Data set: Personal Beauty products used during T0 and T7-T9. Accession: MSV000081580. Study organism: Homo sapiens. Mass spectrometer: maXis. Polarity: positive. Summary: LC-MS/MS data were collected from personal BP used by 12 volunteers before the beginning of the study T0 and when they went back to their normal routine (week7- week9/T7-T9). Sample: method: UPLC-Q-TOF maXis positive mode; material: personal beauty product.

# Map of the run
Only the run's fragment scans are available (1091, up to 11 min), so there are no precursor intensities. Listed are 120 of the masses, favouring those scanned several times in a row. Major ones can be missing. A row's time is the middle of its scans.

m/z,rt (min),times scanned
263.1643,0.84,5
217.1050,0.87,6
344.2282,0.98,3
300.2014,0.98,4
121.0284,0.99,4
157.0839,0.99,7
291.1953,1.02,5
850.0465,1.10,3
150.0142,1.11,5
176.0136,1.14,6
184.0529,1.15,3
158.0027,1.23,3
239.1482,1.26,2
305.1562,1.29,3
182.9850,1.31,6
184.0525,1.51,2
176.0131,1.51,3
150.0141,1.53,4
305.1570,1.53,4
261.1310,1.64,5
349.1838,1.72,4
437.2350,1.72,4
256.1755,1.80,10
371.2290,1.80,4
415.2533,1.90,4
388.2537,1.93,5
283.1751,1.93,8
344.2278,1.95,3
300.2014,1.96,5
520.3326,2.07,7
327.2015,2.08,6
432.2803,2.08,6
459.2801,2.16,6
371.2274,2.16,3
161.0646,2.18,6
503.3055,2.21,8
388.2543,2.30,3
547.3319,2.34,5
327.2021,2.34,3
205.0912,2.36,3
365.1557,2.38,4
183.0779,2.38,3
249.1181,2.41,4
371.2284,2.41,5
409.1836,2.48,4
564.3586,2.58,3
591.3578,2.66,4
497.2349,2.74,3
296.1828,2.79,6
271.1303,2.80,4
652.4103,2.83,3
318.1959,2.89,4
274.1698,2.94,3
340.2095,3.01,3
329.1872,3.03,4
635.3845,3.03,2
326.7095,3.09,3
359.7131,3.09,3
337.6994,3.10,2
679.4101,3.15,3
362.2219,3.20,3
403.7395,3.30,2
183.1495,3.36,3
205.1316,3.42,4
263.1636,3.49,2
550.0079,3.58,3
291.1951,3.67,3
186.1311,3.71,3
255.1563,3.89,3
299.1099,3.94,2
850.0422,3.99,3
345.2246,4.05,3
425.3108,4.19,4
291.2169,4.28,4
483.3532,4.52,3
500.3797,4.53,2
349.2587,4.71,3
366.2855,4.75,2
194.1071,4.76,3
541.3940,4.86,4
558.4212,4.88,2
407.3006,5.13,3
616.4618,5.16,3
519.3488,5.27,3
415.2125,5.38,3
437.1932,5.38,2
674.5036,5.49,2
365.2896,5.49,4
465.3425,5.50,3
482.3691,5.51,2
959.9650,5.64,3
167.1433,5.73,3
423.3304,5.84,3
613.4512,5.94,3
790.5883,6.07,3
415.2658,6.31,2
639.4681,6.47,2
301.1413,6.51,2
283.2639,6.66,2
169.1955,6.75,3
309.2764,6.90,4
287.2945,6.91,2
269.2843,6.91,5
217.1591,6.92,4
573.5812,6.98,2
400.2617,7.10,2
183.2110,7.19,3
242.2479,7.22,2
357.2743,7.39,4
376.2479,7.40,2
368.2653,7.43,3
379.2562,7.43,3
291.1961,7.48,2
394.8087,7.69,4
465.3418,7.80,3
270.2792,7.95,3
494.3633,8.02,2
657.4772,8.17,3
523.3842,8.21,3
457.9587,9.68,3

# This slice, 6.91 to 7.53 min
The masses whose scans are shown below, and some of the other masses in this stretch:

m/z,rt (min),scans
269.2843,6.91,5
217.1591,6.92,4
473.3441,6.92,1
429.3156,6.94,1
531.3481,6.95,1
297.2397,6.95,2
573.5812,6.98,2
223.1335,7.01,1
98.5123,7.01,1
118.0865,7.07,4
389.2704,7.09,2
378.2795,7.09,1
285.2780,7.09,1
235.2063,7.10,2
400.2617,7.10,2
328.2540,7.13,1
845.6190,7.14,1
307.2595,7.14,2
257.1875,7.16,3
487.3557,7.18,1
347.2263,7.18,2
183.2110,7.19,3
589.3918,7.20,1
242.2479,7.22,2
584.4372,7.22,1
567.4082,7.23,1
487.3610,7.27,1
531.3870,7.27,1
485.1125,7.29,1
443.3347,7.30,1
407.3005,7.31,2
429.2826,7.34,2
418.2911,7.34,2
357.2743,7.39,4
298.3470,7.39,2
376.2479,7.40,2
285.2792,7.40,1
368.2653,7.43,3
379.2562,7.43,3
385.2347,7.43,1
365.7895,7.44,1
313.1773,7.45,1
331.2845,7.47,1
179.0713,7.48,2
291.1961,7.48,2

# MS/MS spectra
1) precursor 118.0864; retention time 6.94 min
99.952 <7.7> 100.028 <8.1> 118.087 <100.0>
Tentative composition C5H12NO2+. A better scan would help confirm this.

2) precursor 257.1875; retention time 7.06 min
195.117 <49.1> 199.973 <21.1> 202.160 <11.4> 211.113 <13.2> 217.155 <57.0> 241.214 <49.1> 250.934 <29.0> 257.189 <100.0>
Tentative composition C16H26NaO+. This ion alone may not settle the call.

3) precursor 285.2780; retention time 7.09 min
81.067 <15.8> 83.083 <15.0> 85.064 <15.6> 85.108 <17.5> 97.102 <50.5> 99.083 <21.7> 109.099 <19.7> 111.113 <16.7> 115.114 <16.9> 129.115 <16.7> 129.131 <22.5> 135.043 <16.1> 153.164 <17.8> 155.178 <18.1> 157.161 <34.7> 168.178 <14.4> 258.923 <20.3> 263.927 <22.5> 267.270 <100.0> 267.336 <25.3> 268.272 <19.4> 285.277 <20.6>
The ion is C18H37O2+.

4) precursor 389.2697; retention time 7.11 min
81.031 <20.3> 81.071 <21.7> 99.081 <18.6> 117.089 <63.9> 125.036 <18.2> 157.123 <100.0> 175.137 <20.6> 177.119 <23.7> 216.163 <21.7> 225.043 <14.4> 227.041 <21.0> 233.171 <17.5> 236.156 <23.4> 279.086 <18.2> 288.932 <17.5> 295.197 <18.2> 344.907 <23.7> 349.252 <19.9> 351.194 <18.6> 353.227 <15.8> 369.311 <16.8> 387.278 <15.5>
Tentative composition C24H37O4+. Some main peaks are unassigned, so the spectrum may be mixed.

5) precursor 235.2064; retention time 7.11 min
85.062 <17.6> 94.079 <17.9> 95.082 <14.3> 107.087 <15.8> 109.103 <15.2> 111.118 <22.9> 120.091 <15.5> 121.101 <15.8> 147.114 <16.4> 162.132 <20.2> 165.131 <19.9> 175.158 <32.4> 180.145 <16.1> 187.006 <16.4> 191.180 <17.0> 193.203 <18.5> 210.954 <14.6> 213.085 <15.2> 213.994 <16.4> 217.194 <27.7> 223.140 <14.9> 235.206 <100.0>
Tentative composition C16H27O+. Some main peaks are unassigned, so the spectrum may be mixed.

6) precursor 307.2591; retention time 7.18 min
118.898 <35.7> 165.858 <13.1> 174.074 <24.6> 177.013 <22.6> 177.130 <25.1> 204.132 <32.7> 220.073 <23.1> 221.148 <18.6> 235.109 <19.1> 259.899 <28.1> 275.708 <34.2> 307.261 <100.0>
Tentative composition C18H36NaO2+. This ion alone may not settle the call. Some main peaks are unassigned, so the spectrum may be mixed.

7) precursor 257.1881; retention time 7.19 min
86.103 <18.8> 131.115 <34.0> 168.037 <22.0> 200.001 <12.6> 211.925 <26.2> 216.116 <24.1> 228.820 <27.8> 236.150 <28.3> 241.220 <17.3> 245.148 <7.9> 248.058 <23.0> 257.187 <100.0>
The ion is C16H26NaO+. This ion alone may not settle the call. Some main peaks are unassigned, so the spectrum may be mixed.

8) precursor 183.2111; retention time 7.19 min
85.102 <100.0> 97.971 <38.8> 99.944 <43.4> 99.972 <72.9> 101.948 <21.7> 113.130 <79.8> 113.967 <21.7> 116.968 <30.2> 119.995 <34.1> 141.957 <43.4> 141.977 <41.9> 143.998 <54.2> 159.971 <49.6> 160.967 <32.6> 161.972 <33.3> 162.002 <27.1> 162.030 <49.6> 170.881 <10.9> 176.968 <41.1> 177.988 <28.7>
Tentative composition C13H27+. Possibly formed in the source. Some main peaks are unassigned, so the spectrum may be mixed.

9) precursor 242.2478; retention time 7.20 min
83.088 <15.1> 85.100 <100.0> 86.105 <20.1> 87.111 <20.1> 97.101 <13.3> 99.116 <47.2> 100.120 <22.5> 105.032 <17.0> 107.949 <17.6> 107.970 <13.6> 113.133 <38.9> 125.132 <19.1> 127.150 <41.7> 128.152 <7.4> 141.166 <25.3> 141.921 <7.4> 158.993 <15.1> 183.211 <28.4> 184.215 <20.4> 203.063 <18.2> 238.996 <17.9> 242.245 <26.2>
Tentative composition C15H32NO+.

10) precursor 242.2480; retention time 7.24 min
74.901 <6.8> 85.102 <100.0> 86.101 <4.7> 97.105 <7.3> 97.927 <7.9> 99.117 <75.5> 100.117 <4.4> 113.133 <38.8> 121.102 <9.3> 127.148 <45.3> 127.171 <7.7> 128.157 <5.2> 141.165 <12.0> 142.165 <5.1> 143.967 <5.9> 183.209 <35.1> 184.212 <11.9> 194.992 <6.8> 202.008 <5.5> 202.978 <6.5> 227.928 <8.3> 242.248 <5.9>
The ion is C15H32NO+. Estimated probability 0.99.
Annotated peaks: 85.102 C6H13+; 99.117 C7H15+; 113.133 C8H17+; 121.102 C9H13+; 127.148 C9H19+; 183.209 C13H27+ loss of C2H5NO; 242.248 precursor

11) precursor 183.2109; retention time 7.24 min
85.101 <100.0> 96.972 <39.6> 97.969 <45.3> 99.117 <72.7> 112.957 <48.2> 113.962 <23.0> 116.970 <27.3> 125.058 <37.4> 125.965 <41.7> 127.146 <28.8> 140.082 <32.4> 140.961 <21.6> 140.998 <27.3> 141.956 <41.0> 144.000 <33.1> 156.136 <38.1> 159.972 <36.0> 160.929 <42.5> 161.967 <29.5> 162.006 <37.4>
Tentative composition C13H27+. Possibly formed in the source. Some main peaks are unassigned, so the spectrum may be mixed.

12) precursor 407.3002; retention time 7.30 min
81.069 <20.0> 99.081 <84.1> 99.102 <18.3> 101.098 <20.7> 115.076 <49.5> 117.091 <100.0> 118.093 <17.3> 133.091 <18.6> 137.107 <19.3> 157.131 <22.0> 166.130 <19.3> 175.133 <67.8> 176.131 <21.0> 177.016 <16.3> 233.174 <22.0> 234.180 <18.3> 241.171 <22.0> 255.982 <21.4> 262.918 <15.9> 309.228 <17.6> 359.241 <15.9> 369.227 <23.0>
Tentative composition C21H43O7+. Estimated probability 0.64.
Annotated peaks: 81.069 C6H9+; 99.081 C6H11O+; 115.076 C6H11O2+; 117.091 C6H13O2+; 175.133 C9H19O3+; 233.174 C12H25O4+; 309.228 C15H33O6+ loss of C6H10O; 359.241 C19H35O6+
Chance of each structure: C=CCOCC(C)OCC(C)OCC(C)OCC(C)OCC(C)OCC(C)O as [M+H]+ (0.19); PPG (7), CC(O)COC(C)COC(C)COC(C)COC(C)COC(C)COC(C)CO as [M+H-H2O]+ (0.04); C=C(C)OCC(C)OCC(C)OCC(C)OCC(C)OCC(C)OCC(C)O as [M+H]+ (in silico) (0.03); something else (0.74)

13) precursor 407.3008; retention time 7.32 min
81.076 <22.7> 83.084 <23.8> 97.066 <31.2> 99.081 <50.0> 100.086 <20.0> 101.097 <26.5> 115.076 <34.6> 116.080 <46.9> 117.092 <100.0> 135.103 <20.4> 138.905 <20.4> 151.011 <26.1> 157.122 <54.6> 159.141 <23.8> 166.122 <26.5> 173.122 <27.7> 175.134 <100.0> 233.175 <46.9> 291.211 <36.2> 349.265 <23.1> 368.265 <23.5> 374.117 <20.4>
Tentative composition C21H43O7+. Some main peaks are unassigned, so the spectrum may be mixed.

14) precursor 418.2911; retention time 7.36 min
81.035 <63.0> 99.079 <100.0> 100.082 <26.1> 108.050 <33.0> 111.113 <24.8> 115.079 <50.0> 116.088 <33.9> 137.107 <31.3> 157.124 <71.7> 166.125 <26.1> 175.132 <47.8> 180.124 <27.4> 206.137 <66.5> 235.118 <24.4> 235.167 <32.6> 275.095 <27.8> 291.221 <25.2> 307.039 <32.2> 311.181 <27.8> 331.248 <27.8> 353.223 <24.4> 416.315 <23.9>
By mass alone: 137.107 C8H13N2+.

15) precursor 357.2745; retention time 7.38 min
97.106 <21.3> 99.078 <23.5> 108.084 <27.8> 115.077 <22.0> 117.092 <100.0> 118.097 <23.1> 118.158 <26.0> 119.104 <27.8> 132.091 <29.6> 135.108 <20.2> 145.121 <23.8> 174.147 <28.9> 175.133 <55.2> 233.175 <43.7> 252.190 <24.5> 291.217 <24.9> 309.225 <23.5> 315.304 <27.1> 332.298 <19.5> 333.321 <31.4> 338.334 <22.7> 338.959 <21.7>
Formula candidates: C19H37N2O4+ 0.10.

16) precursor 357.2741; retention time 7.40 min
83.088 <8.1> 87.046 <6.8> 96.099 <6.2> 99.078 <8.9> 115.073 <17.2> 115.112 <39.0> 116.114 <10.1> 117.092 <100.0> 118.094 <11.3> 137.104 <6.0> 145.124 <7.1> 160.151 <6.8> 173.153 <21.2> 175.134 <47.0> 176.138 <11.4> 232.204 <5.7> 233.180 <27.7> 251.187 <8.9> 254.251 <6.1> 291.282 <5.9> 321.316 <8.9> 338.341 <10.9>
Formula candidates: C19H37N2O4+ 0.09.

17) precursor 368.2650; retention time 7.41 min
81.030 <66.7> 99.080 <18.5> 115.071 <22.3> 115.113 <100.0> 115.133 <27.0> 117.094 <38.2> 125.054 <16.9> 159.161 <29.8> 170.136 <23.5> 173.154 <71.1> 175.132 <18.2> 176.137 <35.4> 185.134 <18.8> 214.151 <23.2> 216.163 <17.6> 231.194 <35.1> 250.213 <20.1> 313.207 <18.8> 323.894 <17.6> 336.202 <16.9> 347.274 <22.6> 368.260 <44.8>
By mass alone: 173.154 C10H21O2+, 159.161 C7H19N4+, 115.113 C7H15O+.

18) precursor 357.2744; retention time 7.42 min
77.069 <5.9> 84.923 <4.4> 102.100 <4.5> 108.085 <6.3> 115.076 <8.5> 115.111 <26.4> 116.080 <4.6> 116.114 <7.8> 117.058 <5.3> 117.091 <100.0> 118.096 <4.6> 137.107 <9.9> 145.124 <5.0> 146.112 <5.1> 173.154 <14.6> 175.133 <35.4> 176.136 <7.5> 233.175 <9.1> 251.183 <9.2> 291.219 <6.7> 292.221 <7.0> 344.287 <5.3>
Formula candidates: C19H37N2O4+ 0.43.

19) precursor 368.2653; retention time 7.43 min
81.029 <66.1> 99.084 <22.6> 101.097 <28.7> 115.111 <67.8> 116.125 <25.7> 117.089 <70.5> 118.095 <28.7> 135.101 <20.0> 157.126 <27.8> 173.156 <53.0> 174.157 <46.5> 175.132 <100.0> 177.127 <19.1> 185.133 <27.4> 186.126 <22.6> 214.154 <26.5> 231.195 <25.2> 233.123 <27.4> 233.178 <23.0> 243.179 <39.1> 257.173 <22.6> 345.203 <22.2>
By mass alone: 135.101 C6H15O3+, 101.097 C6H13O+.

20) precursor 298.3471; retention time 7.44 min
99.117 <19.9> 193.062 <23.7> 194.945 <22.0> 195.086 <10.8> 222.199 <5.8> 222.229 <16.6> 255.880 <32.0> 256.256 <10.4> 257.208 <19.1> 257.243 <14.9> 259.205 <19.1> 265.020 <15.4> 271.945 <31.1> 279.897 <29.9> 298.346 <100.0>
Tentative composition C20H44N+. Some main peaks are unassigned, so the spectrum may be mixed.

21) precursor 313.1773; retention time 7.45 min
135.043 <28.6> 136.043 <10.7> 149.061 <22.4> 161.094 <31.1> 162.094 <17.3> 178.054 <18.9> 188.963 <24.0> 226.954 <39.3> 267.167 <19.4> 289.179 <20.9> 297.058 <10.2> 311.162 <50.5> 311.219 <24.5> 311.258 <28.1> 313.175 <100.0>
The ion is C18H26NaO3+. This ion alone may not settle the call.

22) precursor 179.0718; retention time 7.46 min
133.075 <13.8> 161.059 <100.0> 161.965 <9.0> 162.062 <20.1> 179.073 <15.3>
Ion C10H11O3+, likely [M+H]+ of C10H10O3; structure open. Estimated probability 0.85.
Annotated peaks: 161.059 C10H9O2+ loss of H2O
Chance of each structure for C10H10O3 [M+H]+: 3-Methoxycinnamic acid, COc1cccc(C=CC(=O)O)c1 (0.09); 4-Methoxycinnamic acid, COc1ccc(C=CC(=O)O)cc1 (0.03); something else (0.88)

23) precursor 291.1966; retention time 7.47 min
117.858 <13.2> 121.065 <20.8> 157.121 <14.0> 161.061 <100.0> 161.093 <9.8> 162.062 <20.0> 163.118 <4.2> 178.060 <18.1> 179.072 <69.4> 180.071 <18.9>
The ion is C18H27O3+. A better scan would help confirm this.

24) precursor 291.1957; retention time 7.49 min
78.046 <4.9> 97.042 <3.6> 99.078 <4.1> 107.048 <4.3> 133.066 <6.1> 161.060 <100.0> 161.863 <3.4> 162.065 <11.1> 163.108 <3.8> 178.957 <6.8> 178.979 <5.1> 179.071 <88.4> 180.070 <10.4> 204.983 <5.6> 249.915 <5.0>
The ion is C18H27O3+. A better scan would help confirm this. Estimated probability 0.97.
Annotated peaks: 107.048 C7H7O+; 133.066 C9H9O+; 161.060 C10H9O2+; 179.071 C10H11O3+
Chance of each structure for C18H26O3 [M+H]+: Octinoxate, CCCCC(CC)COC(=O)C=Cc1ccc(OC)cc1 (0.29); octyl 3-(4-methoxyphenyl)prop-2-enoate, CCCCCCCCOC(=O)C=Cc1ccc(OC)cc1 (0.06); octan-3-yl 3-(4-methoxyphenyl)prop-2-enoate, CCCCCC(CC)OC(=O)C=Cc1ccc(OC)cc1 (0.04); something else (0.61)

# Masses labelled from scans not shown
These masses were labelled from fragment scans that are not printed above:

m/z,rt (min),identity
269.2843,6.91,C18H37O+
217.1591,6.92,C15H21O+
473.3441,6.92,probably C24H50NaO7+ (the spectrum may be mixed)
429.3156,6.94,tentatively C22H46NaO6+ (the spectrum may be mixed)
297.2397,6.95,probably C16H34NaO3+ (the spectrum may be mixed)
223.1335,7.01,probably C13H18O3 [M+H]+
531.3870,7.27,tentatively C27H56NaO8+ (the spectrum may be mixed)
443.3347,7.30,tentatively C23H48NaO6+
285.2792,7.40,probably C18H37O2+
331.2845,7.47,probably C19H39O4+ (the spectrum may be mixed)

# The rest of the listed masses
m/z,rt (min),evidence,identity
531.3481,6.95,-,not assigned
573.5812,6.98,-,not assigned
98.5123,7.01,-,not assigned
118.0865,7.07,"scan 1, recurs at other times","tentatively C5H12NO2+ (perhaps background, or a peak's tail)"
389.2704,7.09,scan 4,tentatively C24H37O4+ (the spectrum may be mixed)
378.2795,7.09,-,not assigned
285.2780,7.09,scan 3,probably C18H37O2+
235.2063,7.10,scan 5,tentatively C16H27O+ (the spectrum may be mixed)
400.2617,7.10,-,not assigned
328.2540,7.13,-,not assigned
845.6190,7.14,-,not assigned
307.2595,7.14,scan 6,tentatively C18H36NaO2+ (the spectrum may be mixed)
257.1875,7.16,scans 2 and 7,tentatively C16H26NaO+
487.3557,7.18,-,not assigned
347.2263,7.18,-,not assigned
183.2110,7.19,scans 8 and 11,tentatively C13H27+ (the spectrum may be mixed)
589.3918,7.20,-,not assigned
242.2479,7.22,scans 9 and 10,tentatively C15H32NO+
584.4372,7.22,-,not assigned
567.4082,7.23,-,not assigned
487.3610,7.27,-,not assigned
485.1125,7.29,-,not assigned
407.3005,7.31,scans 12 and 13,tentatively C21H43O7+
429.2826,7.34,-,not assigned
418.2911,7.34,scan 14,not assigned
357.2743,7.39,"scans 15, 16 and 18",not assigned
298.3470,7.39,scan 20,tentatively C20H44N+ (the spectrum may be mixed)
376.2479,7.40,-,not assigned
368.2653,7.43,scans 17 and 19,not assigned
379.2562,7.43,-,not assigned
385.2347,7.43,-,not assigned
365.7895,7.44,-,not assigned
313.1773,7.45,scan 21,probably C18H26NaO3+
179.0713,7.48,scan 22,probably C10H10O3 [M+H]+
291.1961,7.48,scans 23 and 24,probably C18H27O3+